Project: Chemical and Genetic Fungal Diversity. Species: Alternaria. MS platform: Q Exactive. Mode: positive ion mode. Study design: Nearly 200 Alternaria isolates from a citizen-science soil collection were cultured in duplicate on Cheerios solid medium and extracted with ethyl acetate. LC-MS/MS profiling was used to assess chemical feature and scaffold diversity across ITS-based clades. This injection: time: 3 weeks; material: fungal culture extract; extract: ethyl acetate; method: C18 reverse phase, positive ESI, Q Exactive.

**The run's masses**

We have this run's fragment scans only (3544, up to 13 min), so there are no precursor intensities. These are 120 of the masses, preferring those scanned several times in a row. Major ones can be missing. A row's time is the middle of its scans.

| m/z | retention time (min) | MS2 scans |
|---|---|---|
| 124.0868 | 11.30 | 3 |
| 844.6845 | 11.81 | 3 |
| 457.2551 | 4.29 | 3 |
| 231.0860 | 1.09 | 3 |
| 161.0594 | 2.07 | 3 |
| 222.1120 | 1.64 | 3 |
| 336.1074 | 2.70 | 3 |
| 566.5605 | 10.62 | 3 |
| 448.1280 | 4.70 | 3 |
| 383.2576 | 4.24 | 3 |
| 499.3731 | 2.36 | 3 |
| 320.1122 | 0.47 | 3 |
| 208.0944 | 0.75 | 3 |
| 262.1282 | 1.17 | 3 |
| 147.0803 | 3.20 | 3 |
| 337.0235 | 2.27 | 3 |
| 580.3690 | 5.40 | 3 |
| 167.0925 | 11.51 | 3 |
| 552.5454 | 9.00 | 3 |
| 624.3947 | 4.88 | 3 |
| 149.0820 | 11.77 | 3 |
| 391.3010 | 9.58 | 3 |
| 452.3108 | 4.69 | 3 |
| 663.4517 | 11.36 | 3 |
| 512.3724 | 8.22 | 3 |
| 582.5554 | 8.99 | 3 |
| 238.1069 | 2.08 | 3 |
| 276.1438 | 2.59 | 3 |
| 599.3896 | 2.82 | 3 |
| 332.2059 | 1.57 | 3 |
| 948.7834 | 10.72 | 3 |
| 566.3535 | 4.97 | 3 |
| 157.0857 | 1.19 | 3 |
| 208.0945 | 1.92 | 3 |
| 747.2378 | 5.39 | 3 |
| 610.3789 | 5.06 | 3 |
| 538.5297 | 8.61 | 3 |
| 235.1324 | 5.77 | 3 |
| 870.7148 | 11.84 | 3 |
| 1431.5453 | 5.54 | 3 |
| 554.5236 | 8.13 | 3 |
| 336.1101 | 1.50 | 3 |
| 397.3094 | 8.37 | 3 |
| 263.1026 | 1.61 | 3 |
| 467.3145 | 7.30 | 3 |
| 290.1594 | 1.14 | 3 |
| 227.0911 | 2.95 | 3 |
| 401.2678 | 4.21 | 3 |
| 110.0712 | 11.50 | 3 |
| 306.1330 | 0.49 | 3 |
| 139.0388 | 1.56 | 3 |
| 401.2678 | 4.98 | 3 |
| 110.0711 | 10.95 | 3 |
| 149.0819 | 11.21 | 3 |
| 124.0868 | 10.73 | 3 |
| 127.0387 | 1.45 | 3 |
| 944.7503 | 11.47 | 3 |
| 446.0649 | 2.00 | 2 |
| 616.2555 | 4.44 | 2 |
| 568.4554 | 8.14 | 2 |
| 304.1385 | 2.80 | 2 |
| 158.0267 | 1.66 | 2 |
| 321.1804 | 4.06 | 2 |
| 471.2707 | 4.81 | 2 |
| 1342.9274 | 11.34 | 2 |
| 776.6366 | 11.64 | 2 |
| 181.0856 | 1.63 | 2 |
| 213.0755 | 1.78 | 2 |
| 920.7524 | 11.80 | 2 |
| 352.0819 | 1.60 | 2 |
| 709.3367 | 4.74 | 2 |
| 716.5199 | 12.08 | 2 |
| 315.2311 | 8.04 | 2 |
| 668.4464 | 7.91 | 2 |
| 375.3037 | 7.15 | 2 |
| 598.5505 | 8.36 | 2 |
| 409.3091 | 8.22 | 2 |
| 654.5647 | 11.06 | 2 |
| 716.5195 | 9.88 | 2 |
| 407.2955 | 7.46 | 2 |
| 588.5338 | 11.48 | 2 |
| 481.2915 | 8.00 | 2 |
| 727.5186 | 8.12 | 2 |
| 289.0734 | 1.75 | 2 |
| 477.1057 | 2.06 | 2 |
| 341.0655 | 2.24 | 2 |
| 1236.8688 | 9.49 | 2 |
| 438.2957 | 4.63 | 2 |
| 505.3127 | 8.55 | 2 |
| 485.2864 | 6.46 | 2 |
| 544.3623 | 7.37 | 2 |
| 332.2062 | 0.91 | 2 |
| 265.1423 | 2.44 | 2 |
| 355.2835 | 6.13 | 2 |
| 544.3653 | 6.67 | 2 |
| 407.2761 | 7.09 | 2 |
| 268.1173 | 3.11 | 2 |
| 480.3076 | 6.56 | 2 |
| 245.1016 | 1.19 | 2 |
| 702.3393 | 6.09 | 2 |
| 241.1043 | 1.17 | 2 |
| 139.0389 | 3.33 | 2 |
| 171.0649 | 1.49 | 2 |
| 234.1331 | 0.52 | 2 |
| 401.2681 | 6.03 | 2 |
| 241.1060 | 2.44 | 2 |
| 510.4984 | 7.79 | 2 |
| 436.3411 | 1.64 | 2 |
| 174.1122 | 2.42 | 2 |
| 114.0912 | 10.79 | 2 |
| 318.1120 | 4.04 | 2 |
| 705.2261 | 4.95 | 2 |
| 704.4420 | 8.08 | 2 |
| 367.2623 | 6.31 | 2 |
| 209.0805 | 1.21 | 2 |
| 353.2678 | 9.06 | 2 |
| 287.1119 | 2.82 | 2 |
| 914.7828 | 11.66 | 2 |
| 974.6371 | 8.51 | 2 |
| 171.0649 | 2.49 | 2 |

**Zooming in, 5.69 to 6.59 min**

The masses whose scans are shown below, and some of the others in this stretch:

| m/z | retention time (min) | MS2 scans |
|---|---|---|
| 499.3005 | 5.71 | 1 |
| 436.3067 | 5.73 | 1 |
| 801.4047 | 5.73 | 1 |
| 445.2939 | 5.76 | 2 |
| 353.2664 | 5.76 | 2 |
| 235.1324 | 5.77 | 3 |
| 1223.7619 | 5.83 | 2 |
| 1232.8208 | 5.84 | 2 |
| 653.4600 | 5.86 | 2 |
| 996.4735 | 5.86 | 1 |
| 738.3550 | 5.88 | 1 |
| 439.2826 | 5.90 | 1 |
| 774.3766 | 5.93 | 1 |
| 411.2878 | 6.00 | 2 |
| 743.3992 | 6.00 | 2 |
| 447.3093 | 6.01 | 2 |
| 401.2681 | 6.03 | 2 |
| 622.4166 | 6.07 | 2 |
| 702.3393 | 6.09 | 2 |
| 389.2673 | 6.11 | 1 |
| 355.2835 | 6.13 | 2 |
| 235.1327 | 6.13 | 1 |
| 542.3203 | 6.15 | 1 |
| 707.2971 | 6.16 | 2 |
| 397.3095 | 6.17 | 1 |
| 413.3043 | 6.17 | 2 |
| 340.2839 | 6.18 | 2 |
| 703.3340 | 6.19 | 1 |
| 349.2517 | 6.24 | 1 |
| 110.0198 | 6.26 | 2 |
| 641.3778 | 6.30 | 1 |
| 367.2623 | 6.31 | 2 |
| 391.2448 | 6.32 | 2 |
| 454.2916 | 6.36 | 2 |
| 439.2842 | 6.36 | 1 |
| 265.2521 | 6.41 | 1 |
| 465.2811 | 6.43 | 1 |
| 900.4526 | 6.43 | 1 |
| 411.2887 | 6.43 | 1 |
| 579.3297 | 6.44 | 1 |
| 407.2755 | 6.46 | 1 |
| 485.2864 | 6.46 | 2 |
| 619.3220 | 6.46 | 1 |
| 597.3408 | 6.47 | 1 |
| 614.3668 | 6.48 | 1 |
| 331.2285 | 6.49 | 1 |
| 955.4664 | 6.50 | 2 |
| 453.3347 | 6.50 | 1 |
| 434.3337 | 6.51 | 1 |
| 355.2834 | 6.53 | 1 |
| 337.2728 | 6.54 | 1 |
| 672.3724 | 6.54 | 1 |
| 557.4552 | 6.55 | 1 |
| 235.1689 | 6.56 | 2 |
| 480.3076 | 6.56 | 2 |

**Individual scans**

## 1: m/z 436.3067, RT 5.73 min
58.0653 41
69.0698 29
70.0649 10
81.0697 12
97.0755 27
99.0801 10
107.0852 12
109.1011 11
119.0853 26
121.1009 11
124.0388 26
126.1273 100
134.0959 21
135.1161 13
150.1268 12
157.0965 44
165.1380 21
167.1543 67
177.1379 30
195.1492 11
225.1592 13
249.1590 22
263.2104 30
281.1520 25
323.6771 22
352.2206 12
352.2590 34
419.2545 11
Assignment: Ion formula probably C25H42NO5+. A better scan would help confirm this. Estimated probability 0.62.
Fragment ions:
69.0698 C5H9+
81.0697 C6H9+
99.0801 C6H11O+
107.0852 C8H11+
109.1011 C8H13+
119.0853 C9H11+
135.1161 C10H15+
150.1268 C10H16N+
352.2590 C21H36O4+•

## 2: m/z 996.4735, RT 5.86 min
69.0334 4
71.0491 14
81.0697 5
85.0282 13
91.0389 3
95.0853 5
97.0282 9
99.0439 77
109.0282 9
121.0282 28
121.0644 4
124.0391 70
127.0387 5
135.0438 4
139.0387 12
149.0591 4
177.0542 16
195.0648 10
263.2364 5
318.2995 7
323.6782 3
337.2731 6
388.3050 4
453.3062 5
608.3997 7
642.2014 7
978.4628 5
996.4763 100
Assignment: By mass alone: 139.0387 C7H7O3+, 127.0387 C6H7O3+, 124.0391 C6H6NO2+, 121.0644 C8H9O+, 109.0282 C6H5O2+, 99.0439 C5H7O2+, 97.0282 C5H5O2+, 95.0853 C7H11+, 85.0282 C4H5O2+, 81.0697 C6H9+, 71.0491 C4H7O+. No confident formula. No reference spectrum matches.

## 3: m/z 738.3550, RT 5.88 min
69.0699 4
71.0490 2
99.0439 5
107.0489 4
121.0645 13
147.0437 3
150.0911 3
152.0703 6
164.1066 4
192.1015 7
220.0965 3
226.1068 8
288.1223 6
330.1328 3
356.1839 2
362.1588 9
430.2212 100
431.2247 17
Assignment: By mass alone: 152.0703 C8H10NO2+, 121.0645 C8H9O+. No confident formula. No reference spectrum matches.

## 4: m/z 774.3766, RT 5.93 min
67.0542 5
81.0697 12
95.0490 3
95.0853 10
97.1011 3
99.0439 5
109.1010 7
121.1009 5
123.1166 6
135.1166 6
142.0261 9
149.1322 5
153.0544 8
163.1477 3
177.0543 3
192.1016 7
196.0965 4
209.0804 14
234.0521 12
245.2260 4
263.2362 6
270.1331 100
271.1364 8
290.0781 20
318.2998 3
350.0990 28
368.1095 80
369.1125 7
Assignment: By mass alone: 153.0544 C8H9O3+, 149.1322 C11H17+, 135.1166 C10H15+, 123.1166 C9H15+, 109.1010 C8H13+, 99.0439 C5H7O2+, 95.0853 C7H11+, 81.0697 C6H9+. No confident formula. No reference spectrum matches.

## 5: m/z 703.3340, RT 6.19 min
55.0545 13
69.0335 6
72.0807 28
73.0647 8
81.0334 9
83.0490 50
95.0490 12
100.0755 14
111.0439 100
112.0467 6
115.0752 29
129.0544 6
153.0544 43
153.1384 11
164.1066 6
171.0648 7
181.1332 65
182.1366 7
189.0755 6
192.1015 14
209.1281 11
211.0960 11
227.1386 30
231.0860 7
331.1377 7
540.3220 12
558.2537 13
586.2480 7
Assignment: By mass alone: 171.0648 C8H11O4+, 164.1066 C10H14NO+, 153.1384 C9H17N2+, 153.0544 C8H9O3+, 129.0544 C6H9O3+, 115.0752 C6H11O2+, 111.0439 C6H7O2+, 100.0755 C5H10NO+, 95.0490 C6H7O+, 83.0490 C5H7O+, 81.0334 C5H5O+, 73.0647 C4H9O+, 72.0807 C4H10N+, 69.0335 C4H5O+, 55.0545 C4H7+. Formula candidates: C26H51N6O16+ 0.09. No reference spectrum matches.

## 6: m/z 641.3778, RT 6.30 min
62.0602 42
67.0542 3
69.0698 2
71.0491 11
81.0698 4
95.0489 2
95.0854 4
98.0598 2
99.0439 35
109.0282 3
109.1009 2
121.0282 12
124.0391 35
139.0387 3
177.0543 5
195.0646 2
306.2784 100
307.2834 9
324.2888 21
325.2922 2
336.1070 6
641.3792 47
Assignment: By mass alone: 124.0391 C6H6NO2+, 99.0439 C5H7O2+, 71.0491 C4H7O+, 62.0602 C2H8NO+. Formula candidates: C36H53N2O8+ 0.43. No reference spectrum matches.

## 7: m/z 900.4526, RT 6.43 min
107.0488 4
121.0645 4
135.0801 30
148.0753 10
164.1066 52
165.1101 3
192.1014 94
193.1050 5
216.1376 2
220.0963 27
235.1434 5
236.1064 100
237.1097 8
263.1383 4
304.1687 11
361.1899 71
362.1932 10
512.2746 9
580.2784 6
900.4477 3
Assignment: By mass alone: 164.1066 C10H14NO+, 135.0801 C9H11O+. No confident formula. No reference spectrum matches.

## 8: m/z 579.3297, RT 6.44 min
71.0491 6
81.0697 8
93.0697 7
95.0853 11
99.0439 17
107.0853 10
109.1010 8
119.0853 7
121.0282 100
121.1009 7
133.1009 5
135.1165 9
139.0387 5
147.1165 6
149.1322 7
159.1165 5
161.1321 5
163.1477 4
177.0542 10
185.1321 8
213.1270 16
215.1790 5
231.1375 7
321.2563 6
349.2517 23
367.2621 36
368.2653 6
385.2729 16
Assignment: Ion formula probably C35H47O7+. Estimated probability 0.81.
Fragment ions:
71.0491 C4H7O+
81.0697 C6H9+
93.0697 C7H9+
95.0853 C7H11+
99.0439 C5H7O2+
107.0853 C8H11+
109.1010 C8H13+
119.0853 C9H11+
121.0282 C7H5O2+
133.1009 C10H13+
135.1165 C10H15+
139.0387 C7H7O3+
147.1165 C11H15+
149.1322 C11H17+
159.1165 C12H15+
161.1321 C12H17+
163.1477 C12H19+
177.0542 C10H9O3+
185.1321 C14H17+
213.1270 C15H17O+
215.1790 C16H23+
231.1375 C15H19O2+
321.2563 C24H33+
349.2517 C25H33O+
367.2621 C25H35O2+
385.2729 C25H37O3+

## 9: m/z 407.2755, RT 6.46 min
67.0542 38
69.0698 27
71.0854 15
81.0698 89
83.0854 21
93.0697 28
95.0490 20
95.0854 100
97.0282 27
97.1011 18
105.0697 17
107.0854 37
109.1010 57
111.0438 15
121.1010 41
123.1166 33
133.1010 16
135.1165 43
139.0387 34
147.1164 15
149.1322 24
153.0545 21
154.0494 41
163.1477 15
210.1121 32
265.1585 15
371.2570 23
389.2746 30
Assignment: Ion formula probably C22H40NaO5+. This ion alone may not settle the call. Estimated probability 0.77.
Fragment ions:
67.0542 C5H7+
69.0698 C5H9+
71.0854 C5H11+
81.0698 C6H9+
83.0854 C6H11+
93.0697 C7H9+
95.0490 C6H7O+
95.0854 C7H11+
97.0282 C5H5O2+
97.1011 C7H13+
105.0697 C8H9+
107.0854 C8H11+
109.1010 C8H13+
111.0438 C6H7O2+
123.1166 C9H15+
133.1010 C10H13+
135.1165 C10H15+
139.0387 C7H7O3+
147.1164 C11H15+
149.1322 C11H17+
153.0545 C8H9O3+
163.1477 C12H19+

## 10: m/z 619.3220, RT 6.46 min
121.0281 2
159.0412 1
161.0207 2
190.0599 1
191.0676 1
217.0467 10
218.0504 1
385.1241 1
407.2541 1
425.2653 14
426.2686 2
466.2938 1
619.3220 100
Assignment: Likely formula C35H48O8 ([M+Na]+, ion C35H48NaO8+). Estimated probability 0.73.
Fragment ions:
121.0281 C7H5O2+
159.0412 C8H8NaO2+
161.0207 C7H6NaO3+
191.0676 C9H12NaO3+
217.0467 C10H10NaO4+
385.1241 C19H22NaO7+
407.2541 C25H36NaO3+
425.2653 C25H38NaO4+
619.3220 C35H48NaO8+ precursor

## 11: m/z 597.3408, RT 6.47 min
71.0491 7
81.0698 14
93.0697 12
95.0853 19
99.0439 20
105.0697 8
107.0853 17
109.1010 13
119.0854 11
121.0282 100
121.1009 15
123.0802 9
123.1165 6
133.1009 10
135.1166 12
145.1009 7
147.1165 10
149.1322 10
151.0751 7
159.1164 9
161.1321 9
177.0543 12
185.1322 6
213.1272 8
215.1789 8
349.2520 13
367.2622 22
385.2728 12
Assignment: Appears at about the same time as scan 10, and together they fit one molecule, C35H48O8, as [M+Na]+ there and [M+H]+ here. So this ion is probably C35H49O8+.
Fragment ions:
71.0491 C4H7O+
81.0698 C6H9+
93.0697 C7H9+
95.0853 C7H11+
99.0439 C5H7O2+
105.0697 C8H9+
107.0853 C8H11+
109.1010 C8H13+
119.0854 C9H11+
121.0282 C7H5O2+
123.0802 C8H11O+
123.1165 C9H15+
133.1009 C10H13+
135.1166 C10H15+
145.1009 C11H13+
147.1165 C11H15+
149.1322 C11H17+
151.0751 C9H11O2+
159.1164 C12H15+
161.1321 C12H17+
177.0543 C10H9O3+
185.1322 C14H17+
213.1272 C15H17O+
215.1789 C16H23+
349.2520 C25H33O+
367.2622 C25H35O2+
385.2728 C25H37O3+

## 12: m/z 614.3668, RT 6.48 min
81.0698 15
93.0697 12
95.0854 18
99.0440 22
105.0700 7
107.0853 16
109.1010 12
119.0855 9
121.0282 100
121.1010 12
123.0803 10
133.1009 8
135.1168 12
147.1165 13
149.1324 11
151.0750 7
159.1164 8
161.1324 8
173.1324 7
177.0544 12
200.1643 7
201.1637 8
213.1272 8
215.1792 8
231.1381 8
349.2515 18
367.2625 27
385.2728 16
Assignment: Elutes with scan 10, and the two masses fit one molecule, C35H48O8, as [M+Na]+ there and [M+NH4]+ here. That would make the ion C35H52NO8+.
Fragment ions:
81.0698 C6H9+
93.0697 C7H9+
95.0854 C7H11+
99.0440 C5H7O2+
105.0700 C8H9+
107.0853 C8H11+
109.1010 C8H13+
119.0855 C9H11+
121.0282 C7H5O2+
123.0803 C8H11O+
133.1009 C10H13+
135.1168 C10H15+
147.1165 C11H15+
149.1324 C11H17+
151.0750 C9H11O2+
159.1164 C12H15+
161.1324 C12H17+
173.1324 C13H17+
177.0544 C10H9O3+
200.1643 C11H22NO2+
201.1637 C15H21+
213.1272 C15H17O+
215.1792 C16H23+
231.1381 C15H19O2+
349.2515 C25H33O+
367.2625 C25H35O2+
385.2728 C25H37O3+

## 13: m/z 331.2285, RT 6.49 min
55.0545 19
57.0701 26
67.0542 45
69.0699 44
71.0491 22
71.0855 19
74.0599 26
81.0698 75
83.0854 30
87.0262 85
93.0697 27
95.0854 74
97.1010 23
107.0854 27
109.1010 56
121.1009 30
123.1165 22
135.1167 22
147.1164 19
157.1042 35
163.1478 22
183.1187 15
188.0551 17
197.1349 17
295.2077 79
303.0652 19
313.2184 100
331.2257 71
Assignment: Ion formula probably C21H31O3+. Estimated probability 0.80.
Fragment ions:
55.0545 C4H7+
57.0701 C4H9+
67.0542 C5H7+
69.0699 C5H9+
71.0491 C4H7O+
71.0855 C5H11+
81.0698 C6H9+
83.0854 C6H11+
93.0697 C7H9+
95.0854 C7H11+
97.1010 C7H13+
107.0854 C8H11+
109.1010 C8H13+
123.1165 C9H15+
135.1167 C10H15+
147.1164 C11H15+
163.1478 C12H19+
331.2257 C21H31O3+ precursor

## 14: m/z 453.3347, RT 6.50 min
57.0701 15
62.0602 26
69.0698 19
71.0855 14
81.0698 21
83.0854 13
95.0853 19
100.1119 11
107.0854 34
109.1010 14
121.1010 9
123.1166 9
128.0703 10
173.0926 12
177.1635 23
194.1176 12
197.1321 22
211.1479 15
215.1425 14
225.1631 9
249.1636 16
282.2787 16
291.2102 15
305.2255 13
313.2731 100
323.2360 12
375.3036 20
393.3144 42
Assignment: Ion formula probably C30H45O3+. Estimated probability 0.76.
Fragment ions:
57.0701 C4H9+
69.0698 C5H9+
71.0855 C5H11+
81.0698 C6H9+
83.0854 C6H11+
95.0853 C7H11+
107.0854 C8H11+
109.1010 C8H13+
123.1166 C9H15+
177.1635 C13H21+
197.1321 C15H17+
211.1479 C16H19+
215.1425 C15H19O+
225.1631 C17H21+
249.1636 C19H21+
291.2102 C22H27+
305.2255 C23H29+
313.2731 C19H37O3+
323.2360 C23H31O+
375.3036 C28H39+ (loss of C2H6O3)
393.3144 C28H41O+ (loss of C2H4O2)

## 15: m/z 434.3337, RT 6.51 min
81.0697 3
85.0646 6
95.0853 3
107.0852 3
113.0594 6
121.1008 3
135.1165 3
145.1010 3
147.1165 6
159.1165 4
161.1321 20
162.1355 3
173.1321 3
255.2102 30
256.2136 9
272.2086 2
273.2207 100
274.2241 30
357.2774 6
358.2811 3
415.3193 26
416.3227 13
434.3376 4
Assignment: Ion formula probably C27H45O4+. What was isolated is the M+1 isotope of that ion. Estimated probability 0.56.

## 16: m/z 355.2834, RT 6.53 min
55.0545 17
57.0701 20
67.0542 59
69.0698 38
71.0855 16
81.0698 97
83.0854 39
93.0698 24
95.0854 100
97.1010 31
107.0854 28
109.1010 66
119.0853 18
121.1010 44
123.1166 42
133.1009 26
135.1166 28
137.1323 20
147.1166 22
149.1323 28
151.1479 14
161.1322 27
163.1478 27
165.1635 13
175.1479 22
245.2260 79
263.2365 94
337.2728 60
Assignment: Likely formula C21H38O4 ([M+H]+, ion C21H39O4+). Estimated probability 0.97.
Fragment ions:
55.0545 C4H7+
57.0701 C4H9+
67.0542 C5H7+
69.0698 C5H9+
71.0855 C5H11+
81.0698 C6H9+
83.0854 C6H11+
93.0698 C7H9+
95.0854 C7H11+
97.1010 C7H13+
107.0854 C8H11+
109.1010 C8H13+
119.0853 C9H11+
123.1166 C9H15+
133.1009 C10H13+
135.1166 C10H15+
137.1323 C10H17+
147.1166 C11H15+
149.1323 C11H17+
151.1479 C11H19+
161.1322 C12H17+
163.1478 C12H19+
165.1635 C12H21+
175.1479 C13H19+
245.2260 C18H29+
263.2365 C18H31O+ (loss of C3H8O3)
337.2728 C21H37O3+ (loss of H2O)

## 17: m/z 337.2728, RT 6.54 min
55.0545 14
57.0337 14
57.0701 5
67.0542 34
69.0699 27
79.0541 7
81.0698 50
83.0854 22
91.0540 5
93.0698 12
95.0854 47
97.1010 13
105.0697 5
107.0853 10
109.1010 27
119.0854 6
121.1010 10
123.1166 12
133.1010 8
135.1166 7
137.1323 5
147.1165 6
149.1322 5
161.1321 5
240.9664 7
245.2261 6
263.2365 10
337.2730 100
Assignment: Probably MG 18:2, C21H38O4, as [M+H-H2O]+. Estimated probability 0.70.
Fragment ions:
55.0545 C4H7+
57.0337 C3H5O+
57.0701 C4H9+
67.0542 C5H7+
69.0699 C5H9+
79.0541 C6H7+
81.0698 C6H9+
83.0854 C6H11+
91.0540 C7H7+
93.0698 C7H9+
95.0854 C7H11+
97.1010 C7H13+
105.0697 C8H9+
107.0853 C8H11+
109.1010 C8H13+
119.0854 C9H11+
123.1166 C9H15+
133.1010 C10H13+
135.1166 C10H15+
137.1323 C10H17+
147.1165 C11H15+
149.1322 C11H17+
161.1321 C12H17+
245.2261 C18H29+ (loss of C3H8O3)
263.2365 C18H31O+ (loss of C3H6O2)
337.2730 C21H37O3+ precursor

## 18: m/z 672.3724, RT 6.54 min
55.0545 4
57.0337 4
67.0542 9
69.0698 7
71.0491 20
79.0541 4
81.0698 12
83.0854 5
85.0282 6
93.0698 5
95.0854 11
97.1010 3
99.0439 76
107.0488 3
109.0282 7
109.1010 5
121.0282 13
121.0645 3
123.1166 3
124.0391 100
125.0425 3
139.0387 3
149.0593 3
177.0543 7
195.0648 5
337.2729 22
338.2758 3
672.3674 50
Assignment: Formula candidates: C37H54NO10+ 0.71. If C37H54NO10+: assigned product ions: 337.2729 C21H37O3+, 195.0648 C10H11O4+, 177.0543 C10H9O3+, 121.0282 C7H5O2+, 109.1010 C8H13+, 109.0282 C6H5O2+, 99.0439 C5H7O2+, 95.0854 C7H11+, 93.0698 C7H9+, 85.0282 C4H5O2+, 83.0854 C6H11+, 81.0698 C6H9+, 71.0491 C4H7O+, 69.0698 C5H9+, 67.0542 C5H7+, 55.0545 C4H7+. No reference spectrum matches.

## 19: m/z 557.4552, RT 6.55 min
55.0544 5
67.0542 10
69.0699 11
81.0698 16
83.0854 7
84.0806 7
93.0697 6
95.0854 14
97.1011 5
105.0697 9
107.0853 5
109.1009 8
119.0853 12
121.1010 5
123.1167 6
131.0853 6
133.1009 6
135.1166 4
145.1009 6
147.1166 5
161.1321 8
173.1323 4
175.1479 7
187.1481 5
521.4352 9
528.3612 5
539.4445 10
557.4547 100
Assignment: Losses from the precursor: H2O to 539.4445, 2 H2O to 521.4352. By mass alone: 173.1323 C13H17+, 161.1321 C12H17+, 147.1166 C11H15+, 145.1009 C11H13+, 135.1166 C10H15+, 133.1009 C10H13+, 131.0853 C10H11+, 123.1167 C9H15+, 119.0853 C9H11+, 109.1009 C8H13+, 107.0853 C8H11+, 105.0697 C8H9+, 97.1011 C7H13+, 95.0854 C7H11+, 93.0697 C7H9+, 84.0806 C5H10N+, 83.0854 C6H11+, 81.0698 C6H9+, 69.0699 C5H9+, 67.0542 C5H7+, 55.0544 C4H7+. Often a marker: 84.0806 (lysine or pipecolate immonium); isomers are possible. No confident formula. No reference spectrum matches.

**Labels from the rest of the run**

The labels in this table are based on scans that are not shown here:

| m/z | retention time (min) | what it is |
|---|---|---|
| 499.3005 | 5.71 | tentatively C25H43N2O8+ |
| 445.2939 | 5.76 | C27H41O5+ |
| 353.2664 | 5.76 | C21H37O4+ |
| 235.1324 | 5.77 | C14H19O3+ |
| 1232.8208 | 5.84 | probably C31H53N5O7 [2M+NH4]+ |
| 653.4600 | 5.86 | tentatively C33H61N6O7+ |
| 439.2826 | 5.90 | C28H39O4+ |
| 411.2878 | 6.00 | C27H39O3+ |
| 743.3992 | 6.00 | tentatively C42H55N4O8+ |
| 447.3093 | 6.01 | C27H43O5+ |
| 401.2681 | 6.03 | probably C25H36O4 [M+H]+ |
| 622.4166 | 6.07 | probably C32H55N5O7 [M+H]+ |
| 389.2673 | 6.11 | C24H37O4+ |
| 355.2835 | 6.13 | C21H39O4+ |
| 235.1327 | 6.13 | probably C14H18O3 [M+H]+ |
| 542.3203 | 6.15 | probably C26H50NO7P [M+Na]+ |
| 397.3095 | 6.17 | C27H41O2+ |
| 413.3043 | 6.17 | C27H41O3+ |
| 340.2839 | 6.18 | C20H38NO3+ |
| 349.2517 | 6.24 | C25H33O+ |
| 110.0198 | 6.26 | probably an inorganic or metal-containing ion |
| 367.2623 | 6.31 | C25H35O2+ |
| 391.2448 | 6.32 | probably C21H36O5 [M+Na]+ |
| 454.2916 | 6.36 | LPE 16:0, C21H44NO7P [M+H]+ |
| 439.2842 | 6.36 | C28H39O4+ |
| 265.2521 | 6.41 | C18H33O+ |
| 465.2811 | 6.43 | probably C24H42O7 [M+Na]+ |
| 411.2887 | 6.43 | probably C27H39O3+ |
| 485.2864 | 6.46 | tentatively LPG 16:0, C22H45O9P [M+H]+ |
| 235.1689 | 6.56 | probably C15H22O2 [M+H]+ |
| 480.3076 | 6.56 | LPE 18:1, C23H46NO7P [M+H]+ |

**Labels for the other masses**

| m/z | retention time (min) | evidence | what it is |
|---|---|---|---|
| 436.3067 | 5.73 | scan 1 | tentatively C25H42NO5+ |
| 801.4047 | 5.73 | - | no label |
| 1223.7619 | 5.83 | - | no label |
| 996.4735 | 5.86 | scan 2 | no label |
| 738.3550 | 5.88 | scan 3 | no label |
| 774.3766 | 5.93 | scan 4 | no label |
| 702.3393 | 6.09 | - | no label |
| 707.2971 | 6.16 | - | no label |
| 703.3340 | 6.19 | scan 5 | no label |
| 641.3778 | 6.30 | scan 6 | no label |
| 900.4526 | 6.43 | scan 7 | no label |
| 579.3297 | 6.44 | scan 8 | tentatively C35H47O7+ |
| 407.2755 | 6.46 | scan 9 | tentatively C22H40NaO5+ |
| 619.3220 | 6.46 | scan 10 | probably C35H48O8 [M+Na]+ |
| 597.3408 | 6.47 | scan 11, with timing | probably [M+H]+ of the molecule that gives 619.3220 (C35H48O8) |
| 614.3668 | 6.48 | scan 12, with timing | probably [M+NH4]+ of the molecule that gives 619.3220 (C35H48O8) |
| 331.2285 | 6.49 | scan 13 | tentatively C21H31O3+ |
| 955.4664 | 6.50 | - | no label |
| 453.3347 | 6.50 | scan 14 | tentatively C30H45O3+ |
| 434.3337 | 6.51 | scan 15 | perhaps an isotope peak of C27H45O4+ |
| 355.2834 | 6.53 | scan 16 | probably C21H38O4 [M+H]+ |
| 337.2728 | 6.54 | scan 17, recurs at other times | likely MG 18:2, C21H38O4 [M+H-H2O]+ (perhaps background, or a peak's tail) |
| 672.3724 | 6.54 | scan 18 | no label |
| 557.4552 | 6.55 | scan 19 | no label |

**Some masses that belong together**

- At 6.46 min, 3 masses probably come from one molecule, C35H48O8: 619.3220 [M+Na]+, 597.3408 [M+H]+ and 614.3668 [M+NH4]+.